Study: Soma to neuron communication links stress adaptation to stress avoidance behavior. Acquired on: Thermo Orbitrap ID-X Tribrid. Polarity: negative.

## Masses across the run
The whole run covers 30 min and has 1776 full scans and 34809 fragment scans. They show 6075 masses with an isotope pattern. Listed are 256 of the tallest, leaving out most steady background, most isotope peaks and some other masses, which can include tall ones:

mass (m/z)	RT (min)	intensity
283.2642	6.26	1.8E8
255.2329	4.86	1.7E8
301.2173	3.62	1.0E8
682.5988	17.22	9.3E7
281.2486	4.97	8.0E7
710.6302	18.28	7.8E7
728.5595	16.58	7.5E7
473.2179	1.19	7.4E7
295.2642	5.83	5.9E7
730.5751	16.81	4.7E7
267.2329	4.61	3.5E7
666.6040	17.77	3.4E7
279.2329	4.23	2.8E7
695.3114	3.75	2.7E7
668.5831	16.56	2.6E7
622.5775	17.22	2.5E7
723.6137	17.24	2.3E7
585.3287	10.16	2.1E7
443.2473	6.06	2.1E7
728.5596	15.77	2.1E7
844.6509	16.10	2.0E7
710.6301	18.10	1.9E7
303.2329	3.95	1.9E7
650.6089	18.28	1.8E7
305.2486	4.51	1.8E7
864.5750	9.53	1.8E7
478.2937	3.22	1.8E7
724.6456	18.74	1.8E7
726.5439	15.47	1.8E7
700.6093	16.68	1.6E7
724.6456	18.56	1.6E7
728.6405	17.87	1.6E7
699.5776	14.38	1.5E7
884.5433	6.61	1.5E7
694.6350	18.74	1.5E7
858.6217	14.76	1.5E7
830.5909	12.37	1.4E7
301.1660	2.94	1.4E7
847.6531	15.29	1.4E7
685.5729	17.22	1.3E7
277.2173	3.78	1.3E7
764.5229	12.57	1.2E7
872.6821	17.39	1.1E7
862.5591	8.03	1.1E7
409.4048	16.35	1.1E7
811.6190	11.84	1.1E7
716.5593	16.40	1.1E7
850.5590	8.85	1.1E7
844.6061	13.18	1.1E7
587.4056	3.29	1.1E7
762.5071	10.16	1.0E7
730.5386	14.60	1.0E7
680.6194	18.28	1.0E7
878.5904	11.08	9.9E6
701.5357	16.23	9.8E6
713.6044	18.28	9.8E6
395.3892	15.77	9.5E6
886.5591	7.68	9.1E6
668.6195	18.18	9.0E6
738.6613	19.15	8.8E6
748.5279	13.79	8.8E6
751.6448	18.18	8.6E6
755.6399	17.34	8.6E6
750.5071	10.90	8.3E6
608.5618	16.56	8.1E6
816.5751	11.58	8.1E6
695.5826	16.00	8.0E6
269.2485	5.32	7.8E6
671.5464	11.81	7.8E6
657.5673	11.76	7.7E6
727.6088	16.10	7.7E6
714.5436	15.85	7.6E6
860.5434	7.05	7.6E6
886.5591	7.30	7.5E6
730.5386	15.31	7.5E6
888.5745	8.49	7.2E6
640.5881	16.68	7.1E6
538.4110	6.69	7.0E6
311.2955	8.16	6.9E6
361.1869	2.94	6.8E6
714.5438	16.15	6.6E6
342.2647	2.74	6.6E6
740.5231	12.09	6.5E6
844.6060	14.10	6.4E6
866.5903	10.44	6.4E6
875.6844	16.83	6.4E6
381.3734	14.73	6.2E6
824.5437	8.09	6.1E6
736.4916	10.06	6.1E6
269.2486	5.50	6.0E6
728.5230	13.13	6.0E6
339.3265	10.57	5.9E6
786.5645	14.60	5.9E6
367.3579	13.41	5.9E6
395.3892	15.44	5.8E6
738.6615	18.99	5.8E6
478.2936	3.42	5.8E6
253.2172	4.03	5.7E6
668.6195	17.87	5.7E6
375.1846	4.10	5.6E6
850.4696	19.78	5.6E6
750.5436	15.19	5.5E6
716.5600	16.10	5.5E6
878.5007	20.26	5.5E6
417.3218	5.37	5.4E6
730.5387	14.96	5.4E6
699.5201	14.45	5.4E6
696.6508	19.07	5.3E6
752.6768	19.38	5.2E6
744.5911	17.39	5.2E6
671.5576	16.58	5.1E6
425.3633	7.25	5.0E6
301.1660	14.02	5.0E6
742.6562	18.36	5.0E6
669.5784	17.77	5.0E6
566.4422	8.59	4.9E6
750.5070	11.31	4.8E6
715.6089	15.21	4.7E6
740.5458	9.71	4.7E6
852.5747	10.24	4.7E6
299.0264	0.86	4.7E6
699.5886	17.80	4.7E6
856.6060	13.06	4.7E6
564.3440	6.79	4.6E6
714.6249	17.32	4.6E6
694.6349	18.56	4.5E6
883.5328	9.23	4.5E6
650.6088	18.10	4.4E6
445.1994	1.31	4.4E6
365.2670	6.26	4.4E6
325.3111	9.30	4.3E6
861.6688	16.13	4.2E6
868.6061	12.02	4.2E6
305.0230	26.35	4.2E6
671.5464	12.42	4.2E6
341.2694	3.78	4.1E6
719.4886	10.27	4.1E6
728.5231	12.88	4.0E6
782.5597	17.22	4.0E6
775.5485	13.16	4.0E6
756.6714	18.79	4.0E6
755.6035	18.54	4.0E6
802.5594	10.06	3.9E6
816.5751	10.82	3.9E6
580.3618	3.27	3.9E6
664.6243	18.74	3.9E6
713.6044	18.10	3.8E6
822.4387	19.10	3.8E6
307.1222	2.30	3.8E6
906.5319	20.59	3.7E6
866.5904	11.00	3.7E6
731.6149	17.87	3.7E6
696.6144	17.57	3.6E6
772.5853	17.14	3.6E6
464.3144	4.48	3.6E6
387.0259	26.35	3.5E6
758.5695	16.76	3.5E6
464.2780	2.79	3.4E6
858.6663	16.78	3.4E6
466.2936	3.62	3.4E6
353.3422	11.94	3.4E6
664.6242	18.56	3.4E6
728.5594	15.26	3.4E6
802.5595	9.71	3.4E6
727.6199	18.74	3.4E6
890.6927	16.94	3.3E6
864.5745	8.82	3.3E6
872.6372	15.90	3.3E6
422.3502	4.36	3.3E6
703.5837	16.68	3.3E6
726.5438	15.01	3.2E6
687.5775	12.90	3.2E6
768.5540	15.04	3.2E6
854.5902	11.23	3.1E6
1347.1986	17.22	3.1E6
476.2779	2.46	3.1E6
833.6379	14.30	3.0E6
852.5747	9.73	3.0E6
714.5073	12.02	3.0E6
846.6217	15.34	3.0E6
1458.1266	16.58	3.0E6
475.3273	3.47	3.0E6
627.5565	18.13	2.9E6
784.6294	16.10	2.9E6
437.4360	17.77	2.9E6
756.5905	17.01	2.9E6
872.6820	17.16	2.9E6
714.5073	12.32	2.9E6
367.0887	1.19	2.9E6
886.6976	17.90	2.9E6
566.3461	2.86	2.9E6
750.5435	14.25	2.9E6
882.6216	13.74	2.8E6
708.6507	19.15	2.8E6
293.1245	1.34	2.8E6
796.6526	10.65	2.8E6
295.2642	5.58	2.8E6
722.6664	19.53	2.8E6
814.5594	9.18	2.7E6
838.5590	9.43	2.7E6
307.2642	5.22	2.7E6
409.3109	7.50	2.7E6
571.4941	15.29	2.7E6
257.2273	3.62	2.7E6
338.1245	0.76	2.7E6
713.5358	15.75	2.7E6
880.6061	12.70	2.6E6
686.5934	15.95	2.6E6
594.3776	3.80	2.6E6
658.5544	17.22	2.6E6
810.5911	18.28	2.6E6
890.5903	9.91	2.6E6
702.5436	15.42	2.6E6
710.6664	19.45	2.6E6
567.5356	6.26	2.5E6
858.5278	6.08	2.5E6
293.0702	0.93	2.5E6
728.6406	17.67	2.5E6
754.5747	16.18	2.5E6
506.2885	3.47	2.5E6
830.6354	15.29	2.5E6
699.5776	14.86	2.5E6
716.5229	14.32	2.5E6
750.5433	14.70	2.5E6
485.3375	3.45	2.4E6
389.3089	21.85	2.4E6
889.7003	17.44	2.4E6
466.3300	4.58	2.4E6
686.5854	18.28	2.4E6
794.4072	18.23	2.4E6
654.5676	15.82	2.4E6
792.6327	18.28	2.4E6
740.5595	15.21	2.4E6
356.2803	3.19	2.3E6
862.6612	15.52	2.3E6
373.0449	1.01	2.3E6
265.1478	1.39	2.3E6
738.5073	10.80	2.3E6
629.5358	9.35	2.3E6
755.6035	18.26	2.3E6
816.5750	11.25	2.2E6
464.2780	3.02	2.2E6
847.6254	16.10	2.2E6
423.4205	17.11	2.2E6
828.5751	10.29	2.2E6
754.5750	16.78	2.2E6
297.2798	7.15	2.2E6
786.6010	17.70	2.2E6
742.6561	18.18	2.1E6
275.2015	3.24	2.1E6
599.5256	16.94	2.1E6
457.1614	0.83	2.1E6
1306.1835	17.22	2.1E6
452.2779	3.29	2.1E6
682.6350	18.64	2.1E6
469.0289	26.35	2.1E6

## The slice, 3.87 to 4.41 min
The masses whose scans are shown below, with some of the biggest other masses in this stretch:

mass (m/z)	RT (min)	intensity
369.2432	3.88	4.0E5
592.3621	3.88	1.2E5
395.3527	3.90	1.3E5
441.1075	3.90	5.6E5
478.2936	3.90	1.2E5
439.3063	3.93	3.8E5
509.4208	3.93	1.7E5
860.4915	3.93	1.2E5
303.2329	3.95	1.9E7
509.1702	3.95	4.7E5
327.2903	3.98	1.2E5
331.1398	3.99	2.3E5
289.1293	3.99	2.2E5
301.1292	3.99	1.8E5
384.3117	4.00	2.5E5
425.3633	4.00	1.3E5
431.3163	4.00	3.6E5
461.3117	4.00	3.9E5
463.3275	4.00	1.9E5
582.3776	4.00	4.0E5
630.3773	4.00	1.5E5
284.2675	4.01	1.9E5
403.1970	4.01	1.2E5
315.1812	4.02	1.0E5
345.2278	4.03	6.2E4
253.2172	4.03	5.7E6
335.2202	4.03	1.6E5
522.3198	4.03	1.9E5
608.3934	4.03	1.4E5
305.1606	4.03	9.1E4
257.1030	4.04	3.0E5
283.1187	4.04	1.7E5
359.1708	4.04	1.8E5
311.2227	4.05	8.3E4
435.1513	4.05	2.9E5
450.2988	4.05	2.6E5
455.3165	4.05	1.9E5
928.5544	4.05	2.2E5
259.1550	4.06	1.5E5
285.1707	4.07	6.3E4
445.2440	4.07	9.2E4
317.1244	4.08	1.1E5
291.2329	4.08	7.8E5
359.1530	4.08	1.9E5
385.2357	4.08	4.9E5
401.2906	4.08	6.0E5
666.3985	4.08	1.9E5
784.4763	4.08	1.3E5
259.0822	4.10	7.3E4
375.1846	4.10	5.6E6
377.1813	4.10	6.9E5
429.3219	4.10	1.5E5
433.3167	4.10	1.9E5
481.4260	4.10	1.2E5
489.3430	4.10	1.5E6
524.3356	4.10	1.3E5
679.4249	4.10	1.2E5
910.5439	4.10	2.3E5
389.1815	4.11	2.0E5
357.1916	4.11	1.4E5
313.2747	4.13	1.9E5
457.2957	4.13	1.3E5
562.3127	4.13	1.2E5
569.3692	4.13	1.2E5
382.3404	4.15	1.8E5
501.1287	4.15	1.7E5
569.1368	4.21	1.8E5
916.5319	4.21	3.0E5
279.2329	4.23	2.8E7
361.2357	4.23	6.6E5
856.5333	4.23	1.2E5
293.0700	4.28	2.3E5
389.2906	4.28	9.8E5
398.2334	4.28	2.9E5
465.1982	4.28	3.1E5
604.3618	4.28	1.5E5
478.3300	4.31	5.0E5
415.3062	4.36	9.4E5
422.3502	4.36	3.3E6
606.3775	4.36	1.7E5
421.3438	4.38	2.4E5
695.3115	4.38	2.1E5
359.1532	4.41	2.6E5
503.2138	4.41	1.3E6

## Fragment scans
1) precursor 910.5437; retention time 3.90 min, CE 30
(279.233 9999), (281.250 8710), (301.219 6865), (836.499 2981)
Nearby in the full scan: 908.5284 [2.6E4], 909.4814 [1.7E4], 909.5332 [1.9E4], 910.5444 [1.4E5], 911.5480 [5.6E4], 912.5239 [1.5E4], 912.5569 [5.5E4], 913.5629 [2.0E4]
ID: Tentative composition C48H81NO13P-. This scan alone may not settle the call.

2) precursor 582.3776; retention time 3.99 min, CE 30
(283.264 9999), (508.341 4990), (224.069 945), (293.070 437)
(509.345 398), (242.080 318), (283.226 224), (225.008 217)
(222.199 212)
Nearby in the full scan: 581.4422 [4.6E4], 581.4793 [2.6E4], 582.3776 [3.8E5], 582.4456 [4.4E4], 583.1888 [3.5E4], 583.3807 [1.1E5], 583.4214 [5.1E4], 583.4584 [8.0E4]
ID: LPC 18:0, C26H54NO7P, [M+CH3COO]- (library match).
Fragment ions:
224.069 C7H15NO5P-
242.080 C7H17NO6P-
283.264 C18H35O2-
508.341 C25H51NO7P- loss of C3H6O2

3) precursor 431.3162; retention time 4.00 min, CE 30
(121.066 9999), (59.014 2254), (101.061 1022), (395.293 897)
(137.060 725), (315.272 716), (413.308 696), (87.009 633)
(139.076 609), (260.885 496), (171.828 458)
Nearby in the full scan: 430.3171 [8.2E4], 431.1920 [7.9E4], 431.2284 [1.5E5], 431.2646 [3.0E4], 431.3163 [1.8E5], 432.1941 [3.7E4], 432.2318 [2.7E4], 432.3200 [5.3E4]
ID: The ion is C27H43O4-. (p = 1.00). Class: Steroids and steroid derivatives.
Fragment ions:
59.014 C2H3O2-
87.009 C3H3O3-
101.061 C5H9O2-
121.066 C8H9O-
137.060 C8H9O2-
139.076 C8H11O2-

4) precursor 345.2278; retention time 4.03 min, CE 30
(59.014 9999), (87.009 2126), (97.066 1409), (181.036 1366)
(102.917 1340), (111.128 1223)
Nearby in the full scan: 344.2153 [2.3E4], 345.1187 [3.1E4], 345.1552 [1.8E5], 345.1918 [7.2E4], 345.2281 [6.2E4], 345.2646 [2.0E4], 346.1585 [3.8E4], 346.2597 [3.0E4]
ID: The ion is C18H33O6-. (p = 0.95).
Fragment ions:
59.014 C2H3O2-
87.009 C3H3O3-
97.066 C6H9O-

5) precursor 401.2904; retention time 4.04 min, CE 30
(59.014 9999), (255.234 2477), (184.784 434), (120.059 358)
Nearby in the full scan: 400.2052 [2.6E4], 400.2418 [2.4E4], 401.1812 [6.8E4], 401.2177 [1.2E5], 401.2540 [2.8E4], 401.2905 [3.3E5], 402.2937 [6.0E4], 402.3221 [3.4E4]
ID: The ion is C22H41O6-. (p = 0.99).
Fragment ions:
59.014 C2H3O2-
255.234 C16H31O2-

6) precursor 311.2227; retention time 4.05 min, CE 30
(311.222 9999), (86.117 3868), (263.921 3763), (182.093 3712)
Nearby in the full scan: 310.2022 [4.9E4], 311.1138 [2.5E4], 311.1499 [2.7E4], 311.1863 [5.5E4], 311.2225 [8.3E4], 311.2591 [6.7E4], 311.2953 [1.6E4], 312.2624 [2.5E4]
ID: Tentative composition C18H31O4-. This scan alone may not settle the call. The spectrum may be mixed.

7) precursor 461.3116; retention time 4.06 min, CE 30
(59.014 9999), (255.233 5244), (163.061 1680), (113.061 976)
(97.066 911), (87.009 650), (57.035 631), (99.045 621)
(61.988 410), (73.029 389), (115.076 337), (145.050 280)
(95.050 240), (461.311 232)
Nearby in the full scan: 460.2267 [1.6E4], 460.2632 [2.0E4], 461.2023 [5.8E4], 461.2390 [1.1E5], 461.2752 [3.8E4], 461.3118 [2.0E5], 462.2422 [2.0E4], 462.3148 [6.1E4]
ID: Tentative composition C24H45O8-. Another ion of the same compound would help confirm this. (p = 0.64).
Fragment ions:
57.035 C3H5O-
59.014 C2H3O2-
87.009 C3H3O3-
97.066 C6H9O-
99.045 C5H7O2-
113.061 C6H9O2-
163.061 C6H11O5-
255.233 C16H31O2-
461.311 precursor

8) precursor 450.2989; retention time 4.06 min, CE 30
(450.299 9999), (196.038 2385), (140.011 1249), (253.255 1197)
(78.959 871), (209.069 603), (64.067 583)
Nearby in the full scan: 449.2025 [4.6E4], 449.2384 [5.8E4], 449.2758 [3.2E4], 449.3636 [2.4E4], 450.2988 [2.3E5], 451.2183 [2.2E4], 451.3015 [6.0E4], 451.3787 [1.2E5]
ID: The ion is C22H45NO6P-. (p = 1.00). Class: Glycerophospholipids.
Fragment ions:
78.959 O3P-
140.011 C2H7NO4P-
196.038 C5H11NO5P-
450.299 precursor

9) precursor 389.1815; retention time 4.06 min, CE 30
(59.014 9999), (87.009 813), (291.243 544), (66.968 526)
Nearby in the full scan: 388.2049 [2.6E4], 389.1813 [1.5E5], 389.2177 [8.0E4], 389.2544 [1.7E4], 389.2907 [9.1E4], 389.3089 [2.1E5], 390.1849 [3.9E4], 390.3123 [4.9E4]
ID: The ion is C18H29O9-. (p = 0.94).
Fragment ions:
59.014 C2H3O2-
87.009 C3H3O3-

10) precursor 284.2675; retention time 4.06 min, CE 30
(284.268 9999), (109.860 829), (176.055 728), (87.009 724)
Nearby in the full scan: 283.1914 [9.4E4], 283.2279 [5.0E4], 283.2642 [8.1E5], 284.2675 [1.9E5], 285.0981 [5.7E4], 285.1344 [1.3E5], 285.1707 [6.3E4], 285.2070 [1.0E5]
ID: Tentative composition C18H35O2-. What was isolated is the M+1 isotope of that ion.

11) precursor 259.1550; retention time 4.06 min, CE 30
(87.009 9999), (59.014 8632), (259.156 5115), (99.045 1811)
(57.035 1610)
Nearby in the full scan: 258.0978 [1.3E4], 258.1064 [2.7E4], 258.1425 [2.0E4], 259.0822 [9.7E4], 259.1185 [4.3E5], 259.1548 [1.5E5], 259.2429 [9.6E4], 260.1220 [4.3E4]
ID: The ion is C13H23O5-. (p = 1.00).
Fragment ions:
57.035 C3H5O-
59.014 C2H3O2-
87.009 C3H3O3-
99.045 C5H7O2-
259.156 precursor

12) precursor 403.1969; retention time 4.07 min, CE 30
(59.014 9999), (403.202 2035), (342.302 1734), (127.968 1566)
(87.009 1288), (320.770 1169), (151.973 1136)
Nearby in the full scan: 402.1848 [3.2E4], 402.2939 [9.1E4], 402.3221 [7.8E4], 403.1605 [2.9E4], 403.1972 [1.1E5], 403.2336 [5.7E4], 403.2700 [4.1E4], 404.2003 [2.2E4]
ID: Tentative composition C19H31O9-. (p = 0.59) The spectrum may be mixed.
Fragment ions:
59.014 C2H3O2-
87.009 C3H3O3-
403.202 precursor

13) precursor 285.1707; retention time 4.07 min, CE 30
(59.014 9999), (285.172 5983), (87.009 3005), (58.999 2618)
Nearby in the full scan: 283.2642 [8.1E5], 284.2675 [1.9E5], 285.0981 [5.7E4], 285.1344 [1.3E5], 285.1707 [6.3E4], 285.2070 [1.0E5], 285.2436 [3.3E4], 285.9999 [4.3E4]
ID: Likely formula C15H26O5 ([M-H]-, ion C15H25O5-). (p = 0.71) The spectrum may be mixed.
Fragment ions:
59.014 C2H3O2-
87.009 C3H3O3-
285.172 precursor

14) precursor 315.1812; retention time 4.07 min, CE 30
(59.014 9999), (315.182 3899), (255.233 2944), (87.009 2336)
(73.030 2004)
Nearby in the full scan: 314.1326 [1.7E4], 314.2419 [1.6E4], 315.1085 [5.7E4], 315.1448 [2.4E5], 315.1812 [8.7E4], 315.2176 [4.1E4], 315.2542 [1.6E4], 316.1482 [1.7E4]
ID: Tentative composition C16H27O6-. (p = 0.66) The spectrum may be mixed.
Fragment ions:
59.014 C2H3O2-
73.030 C3H5O2-
87.009 C3H3O3-
315.182 precursor

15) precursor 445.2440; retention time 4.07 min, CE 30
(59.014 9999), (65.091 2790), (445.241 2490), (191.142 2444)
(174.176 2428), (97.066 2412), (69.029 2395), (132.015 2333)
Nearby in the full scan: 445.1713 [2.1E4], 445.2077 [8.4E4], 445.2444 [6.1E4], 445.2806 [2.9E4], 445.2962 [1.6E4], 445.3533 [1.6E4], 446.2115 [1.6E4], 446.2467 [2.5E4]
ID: Tentative composition C22H37O9-. This scan alone may not settle the call. (p = 0.83) The spectrum may be mixed.
Fragment ions:
59.014 C2H3O2-
97.066 C6H9O-
445.241 precursor

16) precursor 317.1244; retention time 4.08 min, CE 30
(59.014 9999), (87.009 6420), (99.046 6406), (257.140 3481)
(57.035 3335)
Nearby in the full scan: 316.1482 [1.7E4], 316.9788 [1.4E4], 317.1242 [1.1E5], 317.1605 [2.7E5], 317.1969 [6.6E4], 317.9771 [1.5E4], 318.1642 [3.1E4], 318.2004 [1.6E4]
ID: The ion is C14H21O8-. This scan alone may not settle the call. (p = 0.95) The spectrum may be mixed.
Fragment ions:
57.035 C3H5O-
59.014 C2H3O2-
87.009 C3H3O3-
99.046 C5H7O2-

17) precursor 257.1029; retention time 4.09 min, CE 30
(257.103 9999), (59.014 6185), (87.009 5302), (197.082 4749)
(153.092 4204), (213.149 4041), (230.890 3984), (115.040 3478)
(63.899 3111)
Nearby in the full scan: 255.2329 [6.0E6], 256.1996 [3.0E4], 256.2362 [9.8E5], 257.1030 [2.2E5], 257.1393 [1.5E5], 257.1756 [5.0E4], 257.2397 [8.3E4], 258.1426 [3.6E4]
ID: The ion is C12H17O6-. (p = 0.92).
Fragment ions:
59.014 C2H3O2-
87.009 C3H3O3-
115.040 C5H7O3-
153.092 C9H13O2-
197.082 C10H13O4- loss of C2H4O2
257.103 precursor

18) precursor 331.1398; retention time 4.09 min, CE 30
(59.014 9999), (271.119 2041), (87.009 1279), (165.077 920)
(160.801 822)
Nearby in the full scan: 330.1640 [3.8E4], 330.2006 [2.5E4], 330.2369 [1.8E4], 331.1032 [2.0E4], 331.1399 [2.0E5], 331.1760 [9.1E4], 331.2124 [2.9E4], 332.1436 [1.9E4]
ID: The ion is C15H23O8-. (p = 0.99).
Fragment ions:
59.014 C2H3O2-
87.009 C3H3O3-
165.077 C6H13O5-
271.119 C13H19O6- loss of C2H4O2

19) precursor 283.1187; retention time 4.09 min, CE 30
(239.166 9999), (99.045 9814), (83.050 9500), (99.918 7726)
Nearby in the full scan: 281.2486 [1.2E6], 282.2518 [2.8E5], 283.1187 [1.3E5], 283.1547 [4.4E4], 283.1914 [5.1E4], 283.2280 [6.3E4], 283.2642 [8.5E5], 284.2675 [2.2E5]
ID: The ion is C14H19O6-. This scan alone may not settle the call. (p = 0.94) The spectrum may be mixed.
Fragment ions:
83.050 C5H7O-
99.045 C5H7O2-

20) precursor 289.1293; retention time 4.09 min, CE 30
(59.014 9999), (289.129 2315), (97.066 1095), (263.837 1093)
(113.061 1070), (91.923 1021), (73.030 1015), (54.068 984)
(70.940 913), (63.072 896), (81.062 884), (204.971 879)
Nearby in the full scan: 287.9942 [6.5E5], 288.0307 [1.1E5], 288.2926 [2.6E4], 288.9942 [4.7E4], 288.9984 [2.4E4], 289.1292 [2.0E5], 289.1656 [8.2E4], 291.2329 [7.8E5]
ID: The ion is C13H21O7-. This scan alone may not settle the call. (p = 0.95).
Fragment ions:
59.014 C2H3O2-
73.030 C3H5O2-
97.066 C6H9O-
113.061 C6H9O2-
289.129 precursor

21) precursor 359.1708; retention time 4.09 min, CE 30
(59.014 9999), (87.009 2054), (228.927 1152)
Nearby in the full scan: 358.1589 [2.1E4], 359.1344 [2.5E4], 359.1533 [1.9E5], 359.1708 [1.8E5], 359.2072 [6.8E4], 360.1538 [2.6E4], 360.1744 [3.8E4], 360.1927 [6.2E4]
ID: The ion is C17H27O8-. (p = 0.91).
Fragment ions:
59.014 C2H3O2-
87.009 C3H3O3-

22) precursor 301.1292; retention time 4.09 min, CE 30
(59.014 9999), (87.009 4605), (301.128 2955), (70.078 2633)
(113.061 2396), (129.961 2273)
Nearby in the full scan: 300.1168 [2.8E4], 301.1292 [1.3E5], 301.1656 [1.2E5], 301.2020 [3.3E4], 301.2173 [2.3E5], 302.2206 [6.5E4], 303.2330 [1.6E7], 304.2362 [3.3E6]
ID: The ion is C14H21O7-. This scan alone may not settle the call. (p = 0.95) The spectrum may be mixed.
Fragment ions:
59.014 C2H3O2-
87.009 C3H3O3-
113.061 C6H9O2-
301.128 precursor

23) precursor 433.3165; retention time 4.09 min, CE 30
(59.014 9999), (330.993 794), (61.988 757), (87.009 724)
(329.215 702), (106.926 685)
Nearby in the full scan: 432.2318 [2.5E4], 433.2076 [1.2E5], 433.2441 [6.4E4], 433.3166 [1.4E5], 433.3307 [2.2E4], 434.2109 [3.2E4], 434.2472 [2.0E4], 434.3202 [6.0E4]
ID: The ion is C23H45O7-. Another ion of the same compound would help confirm this. (p = 0.92).
Fragment ions:
59.014 C2H3O2-
87.009 C3H3O3-

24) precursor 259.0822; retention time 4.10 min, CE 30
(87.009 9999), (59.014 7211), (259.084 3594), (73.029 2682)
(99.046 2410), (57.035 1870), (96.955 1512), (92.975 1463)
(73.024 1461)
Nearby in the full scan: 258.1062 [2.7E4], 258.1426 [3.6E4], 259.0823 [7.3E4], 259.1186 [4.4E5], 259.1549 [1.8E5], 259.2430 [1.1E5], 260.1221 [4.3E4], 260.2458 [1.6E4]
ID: The ion is C11H15O7-. (p = 0.99).
Fragment ions:
57.035 C3H5O-
59.014 C2H3O2-
73.029 C3H5O2-
87.009 C3H3O3-
99.046 C5H7O2-
259.084 precursor

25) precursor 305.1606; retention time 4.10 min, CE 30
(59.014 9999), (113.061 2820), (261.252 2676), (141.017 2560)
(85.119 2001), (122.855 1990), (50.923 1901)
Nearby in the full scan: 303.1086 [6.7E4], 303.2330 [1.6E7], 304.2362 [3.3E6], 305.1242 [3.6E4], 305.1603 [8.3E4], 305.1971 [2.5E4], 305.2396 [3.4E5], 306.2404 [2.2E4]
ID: Tentative composition C14H25O7-. This scan alone may not settle the call. (p = 0.88) The spectrum may be mixed.
Fragment ions:
59.014 C2H3O2-
113.061 C6H9O2-

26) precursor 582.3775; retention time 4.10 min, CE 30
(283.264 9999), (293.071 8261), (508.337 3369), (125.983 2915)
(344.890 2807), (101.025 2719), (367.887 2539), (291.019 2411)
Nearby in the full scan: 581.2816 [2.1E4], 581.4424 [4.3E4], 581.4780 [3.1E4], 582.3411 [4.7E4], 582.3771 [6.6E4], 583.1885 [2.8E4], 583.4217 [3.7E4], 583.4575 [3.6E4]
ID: The ion is C28H57NO9P-. This scan alone may not settle the call. The spectrum may be mixed.

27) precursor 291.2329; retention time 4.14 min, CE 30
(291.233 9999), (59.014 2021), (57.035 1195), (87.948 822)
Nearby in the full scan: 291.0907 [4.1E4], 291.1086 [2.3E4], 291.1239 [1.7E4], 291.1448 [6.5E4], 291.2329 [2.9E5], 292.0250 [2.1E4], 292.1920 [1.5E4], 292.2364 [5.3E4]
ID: The ion is C19H31O2-. (p = 0.94).
Fragment ions:
57.035 C3H5O-
59.014 C2H3O2-
291.233 precursor

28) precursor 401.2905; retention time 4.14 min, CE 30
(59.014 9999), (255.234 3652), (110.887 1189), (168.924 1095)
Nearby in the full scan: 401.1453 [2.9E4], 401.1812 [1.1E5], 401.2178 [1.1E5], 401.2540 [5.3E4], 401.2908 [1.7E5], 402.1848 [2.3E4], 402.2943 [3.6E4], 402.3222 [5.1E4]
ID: The ion is C22H41O6-. (p = 1.00).
Fragment ions:
59.014 C2H3O2-
255.234 C16H31O2-

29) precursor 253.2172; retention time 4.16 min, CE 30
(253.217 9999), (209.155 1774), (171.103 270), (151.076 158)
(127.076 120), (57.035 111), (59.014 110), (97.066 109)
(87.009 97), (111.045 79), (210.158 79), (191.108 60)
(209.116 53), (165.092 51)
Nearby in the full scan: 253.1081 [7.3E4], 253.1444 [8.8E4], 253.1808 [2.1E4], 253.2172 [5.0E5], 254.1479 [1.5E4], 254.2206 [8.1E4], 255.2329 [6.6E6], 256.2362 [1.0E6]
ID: Likely formula C16H30O2 ([M-H]-, ion C16H29O2-). (p = 0.95).
Fragment ions:
57.035 C3H5O-
59.014 C2H3O2-
97.066 C6H9O-
111.045 C6H7O2-
127.076 C7H11O2-
209.155 C13H21O2- loss of C3H8
253.217 precursor

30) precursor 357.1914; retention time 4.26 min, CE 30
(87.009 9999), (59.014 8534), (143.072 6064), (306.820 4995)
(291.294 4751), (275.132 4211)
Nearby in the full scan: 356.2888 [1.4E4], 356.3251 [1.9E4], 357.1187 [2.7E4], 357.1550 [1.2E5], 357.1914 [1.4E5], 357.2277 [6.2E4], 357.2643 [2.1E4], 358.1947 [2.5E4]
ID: The ion is C18H29O7-. (p = 0.99).
Fragment ions:
59.014 C2H3O2-
87.009 C3H3O3-
143.072 C7H11O3-

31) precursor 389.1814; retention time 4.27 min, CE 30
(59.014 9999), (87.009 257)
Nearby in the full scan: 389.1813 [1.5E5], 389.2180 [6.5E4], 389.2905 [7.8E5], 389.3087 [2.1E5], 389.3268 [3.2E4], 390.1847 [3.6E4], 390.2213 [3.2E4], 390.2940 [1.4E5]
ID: The ion is C18H29O9-. (p = 0.98).
Fragment ions:
59.014 C2H3O2-

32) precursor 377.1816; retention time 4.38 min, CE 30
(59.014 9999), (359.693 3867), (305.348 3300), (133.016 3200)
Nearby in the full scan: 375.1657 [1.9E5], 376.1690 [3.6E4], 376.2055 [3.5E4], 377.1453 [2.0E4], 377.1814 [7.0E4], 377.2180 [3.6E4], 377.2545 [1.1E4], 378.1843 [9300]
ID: Tentative composition C17H29O9-. This scan alone may not settle the call.

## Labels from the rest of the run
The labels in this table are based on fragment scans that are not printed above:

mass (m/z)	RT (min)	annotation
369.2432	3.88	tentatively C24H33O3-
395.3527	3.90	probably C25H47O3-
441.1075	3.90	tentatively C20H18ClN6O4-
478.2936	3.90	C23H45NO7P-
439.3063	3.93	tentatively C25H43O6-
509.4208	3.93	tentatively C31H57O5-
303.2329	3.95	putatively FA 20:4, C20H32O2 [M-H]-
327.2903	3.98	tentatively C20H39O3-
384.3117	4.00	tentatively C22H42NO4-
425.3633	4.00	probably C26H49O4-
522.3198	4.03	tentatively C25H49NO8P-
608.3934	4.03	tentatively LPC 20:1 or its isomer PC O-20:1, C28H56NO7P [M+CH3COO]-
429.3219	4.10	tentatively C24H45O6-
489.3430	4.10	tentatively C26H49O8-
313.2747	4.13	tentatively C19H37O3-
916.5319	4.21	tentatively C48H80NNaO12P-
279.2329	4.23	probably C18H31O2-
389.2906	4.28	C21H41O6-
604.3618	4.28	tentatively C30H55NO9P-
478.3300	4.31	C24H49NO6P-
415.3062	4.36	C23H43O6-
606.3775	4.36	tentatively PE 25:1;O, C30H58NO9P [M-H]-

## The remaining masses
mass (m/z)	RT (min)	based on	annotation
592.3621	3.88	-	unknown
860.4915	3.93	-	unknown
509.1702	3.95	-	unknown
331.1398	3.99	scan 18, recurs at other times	C15H23O8- (perhaps background, or a peak's tail)
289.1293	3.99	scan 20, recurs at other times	probably C13H21O7- (perhaps background, or a peak's tail)
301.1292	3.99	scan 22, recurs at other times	probably C14H21O7- (the spectrum may be mixed) (perhaps background, or a peak's tail)
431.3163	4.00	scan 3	C27H43O4-
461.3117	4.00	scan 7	tentatively C24H45O8-
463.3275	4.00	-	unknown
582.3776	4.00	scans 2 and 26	putatively LPC 18:0, C26H54NO7P [M+CH3COO]-
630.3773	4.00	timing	probably [M-H+CH3COONa]- of the molecule that gives 608.3934 (tentatively LPC 20:1 or its isomer PC O-20:1)
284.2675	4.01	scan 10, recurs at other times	perhaps an isotope peak of C18H35O2- (perhaps background, or a peak's tail)
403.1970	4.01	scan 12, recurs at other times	tentatively C19H31O9- (the spectrum may be mixed) (perhaps background, or a peak's tail)
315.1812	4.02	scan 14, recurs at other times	tentatively C16H27O6- (the spectrum may be mixed) (perhaps background, or a peak's tail)
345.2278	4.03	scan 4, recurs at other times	C18H33O6- (perhaps background, or a peak's tail)
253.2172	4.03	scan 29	probably C16H30O2 [M-H]-
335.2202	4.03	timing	probably [M-H+CH3COONa]- of the molecule that gives 253.2172 (C16H30O2)
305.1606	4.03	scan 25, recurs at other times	tentatively C14H25O7- (the spectrum may be mixed) (perhaps background, or a peak's tail)
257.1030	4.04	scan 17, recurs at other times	C12H17O6- (perhaps background, or a peak's tail)
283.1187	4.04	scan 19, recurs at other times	probably C14H19O6- (the spectrum may be mixed) (perhaps background, or a peak's tail)
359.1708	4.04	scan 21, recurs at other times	C17H27O8- (perhaps background, or a peak's tail)
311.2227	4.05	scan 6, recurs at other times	tentatively C18H31O4- (the spectrum may be mixed) (perhaps background, or a peak's tail)
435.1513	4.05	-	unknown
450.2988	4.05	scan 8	C22H45NO6P-
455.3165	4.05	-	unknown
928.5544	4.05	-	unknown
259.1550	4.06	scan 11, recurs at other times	C13H23O5- (perhaps background, or a peak's tail)
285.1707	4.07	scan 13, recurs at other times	probably C15H26O5 [M-H]- (the spectrum may be mixed) (perhaps background, or a peak's tail)
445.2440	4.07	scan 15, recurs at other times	tentatively C22H37O9- (the spectrum may be mixed) (perhaps background, or a peak's tail)
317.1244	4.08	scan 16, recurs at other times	probably C14H21O8- (the spectrum may be mixed) (perhaps background, or a peak's tail)
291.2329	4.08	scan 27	C19H31O2-
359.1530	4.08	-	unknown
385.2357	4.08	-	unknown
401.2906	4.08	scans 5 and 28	C22H41O6-
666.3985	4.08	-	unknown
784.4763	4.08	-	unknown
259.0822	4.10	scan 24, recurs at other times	C11H15O7- (perhaps background, or a peak's tail)
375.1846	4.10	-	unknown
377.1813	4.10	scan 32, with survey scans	probably an isotope peak of 375.1846, and not the ion that its scan alone suggests
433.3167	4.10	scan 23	probably C23H45O7-
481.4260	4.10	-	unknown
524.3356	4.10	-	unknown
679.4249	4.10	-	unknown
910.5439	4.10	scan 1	tentatively C48H81NO13P-
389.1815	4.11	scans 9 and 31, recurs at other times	C18H29O9- (perhaps background, or a peak's tail)
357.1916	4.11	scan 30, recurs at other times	C18H29O7- (perhaps background, or a peak's tail)
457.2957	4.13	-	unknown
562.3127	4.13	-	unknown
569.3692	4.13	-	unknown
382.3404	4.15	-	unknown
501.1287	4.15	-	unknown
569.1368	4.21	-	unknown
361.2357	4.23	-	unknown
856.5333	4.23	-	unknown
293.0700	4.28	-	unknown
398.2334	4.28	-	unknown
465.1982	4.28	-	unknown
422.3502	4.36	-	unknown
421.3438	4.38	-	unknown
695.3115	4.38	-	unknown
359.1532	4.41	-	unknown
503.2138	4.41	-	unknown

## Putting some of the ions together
- At 4.03 min, 2 masses probably come from one molecule, tentatively LPC 20:1 or its isomer PC O-20:1 (C28H56NO7P): 608.3934 [M+CH3COO]- and 630.3773 [M-H+CH3COONa]-.
- At 4.03 min, 2 masses probably come from one molecule, C16H30O2: 253.2172 [M-H]- and 335.2202 [M-H+CH3COONa]-.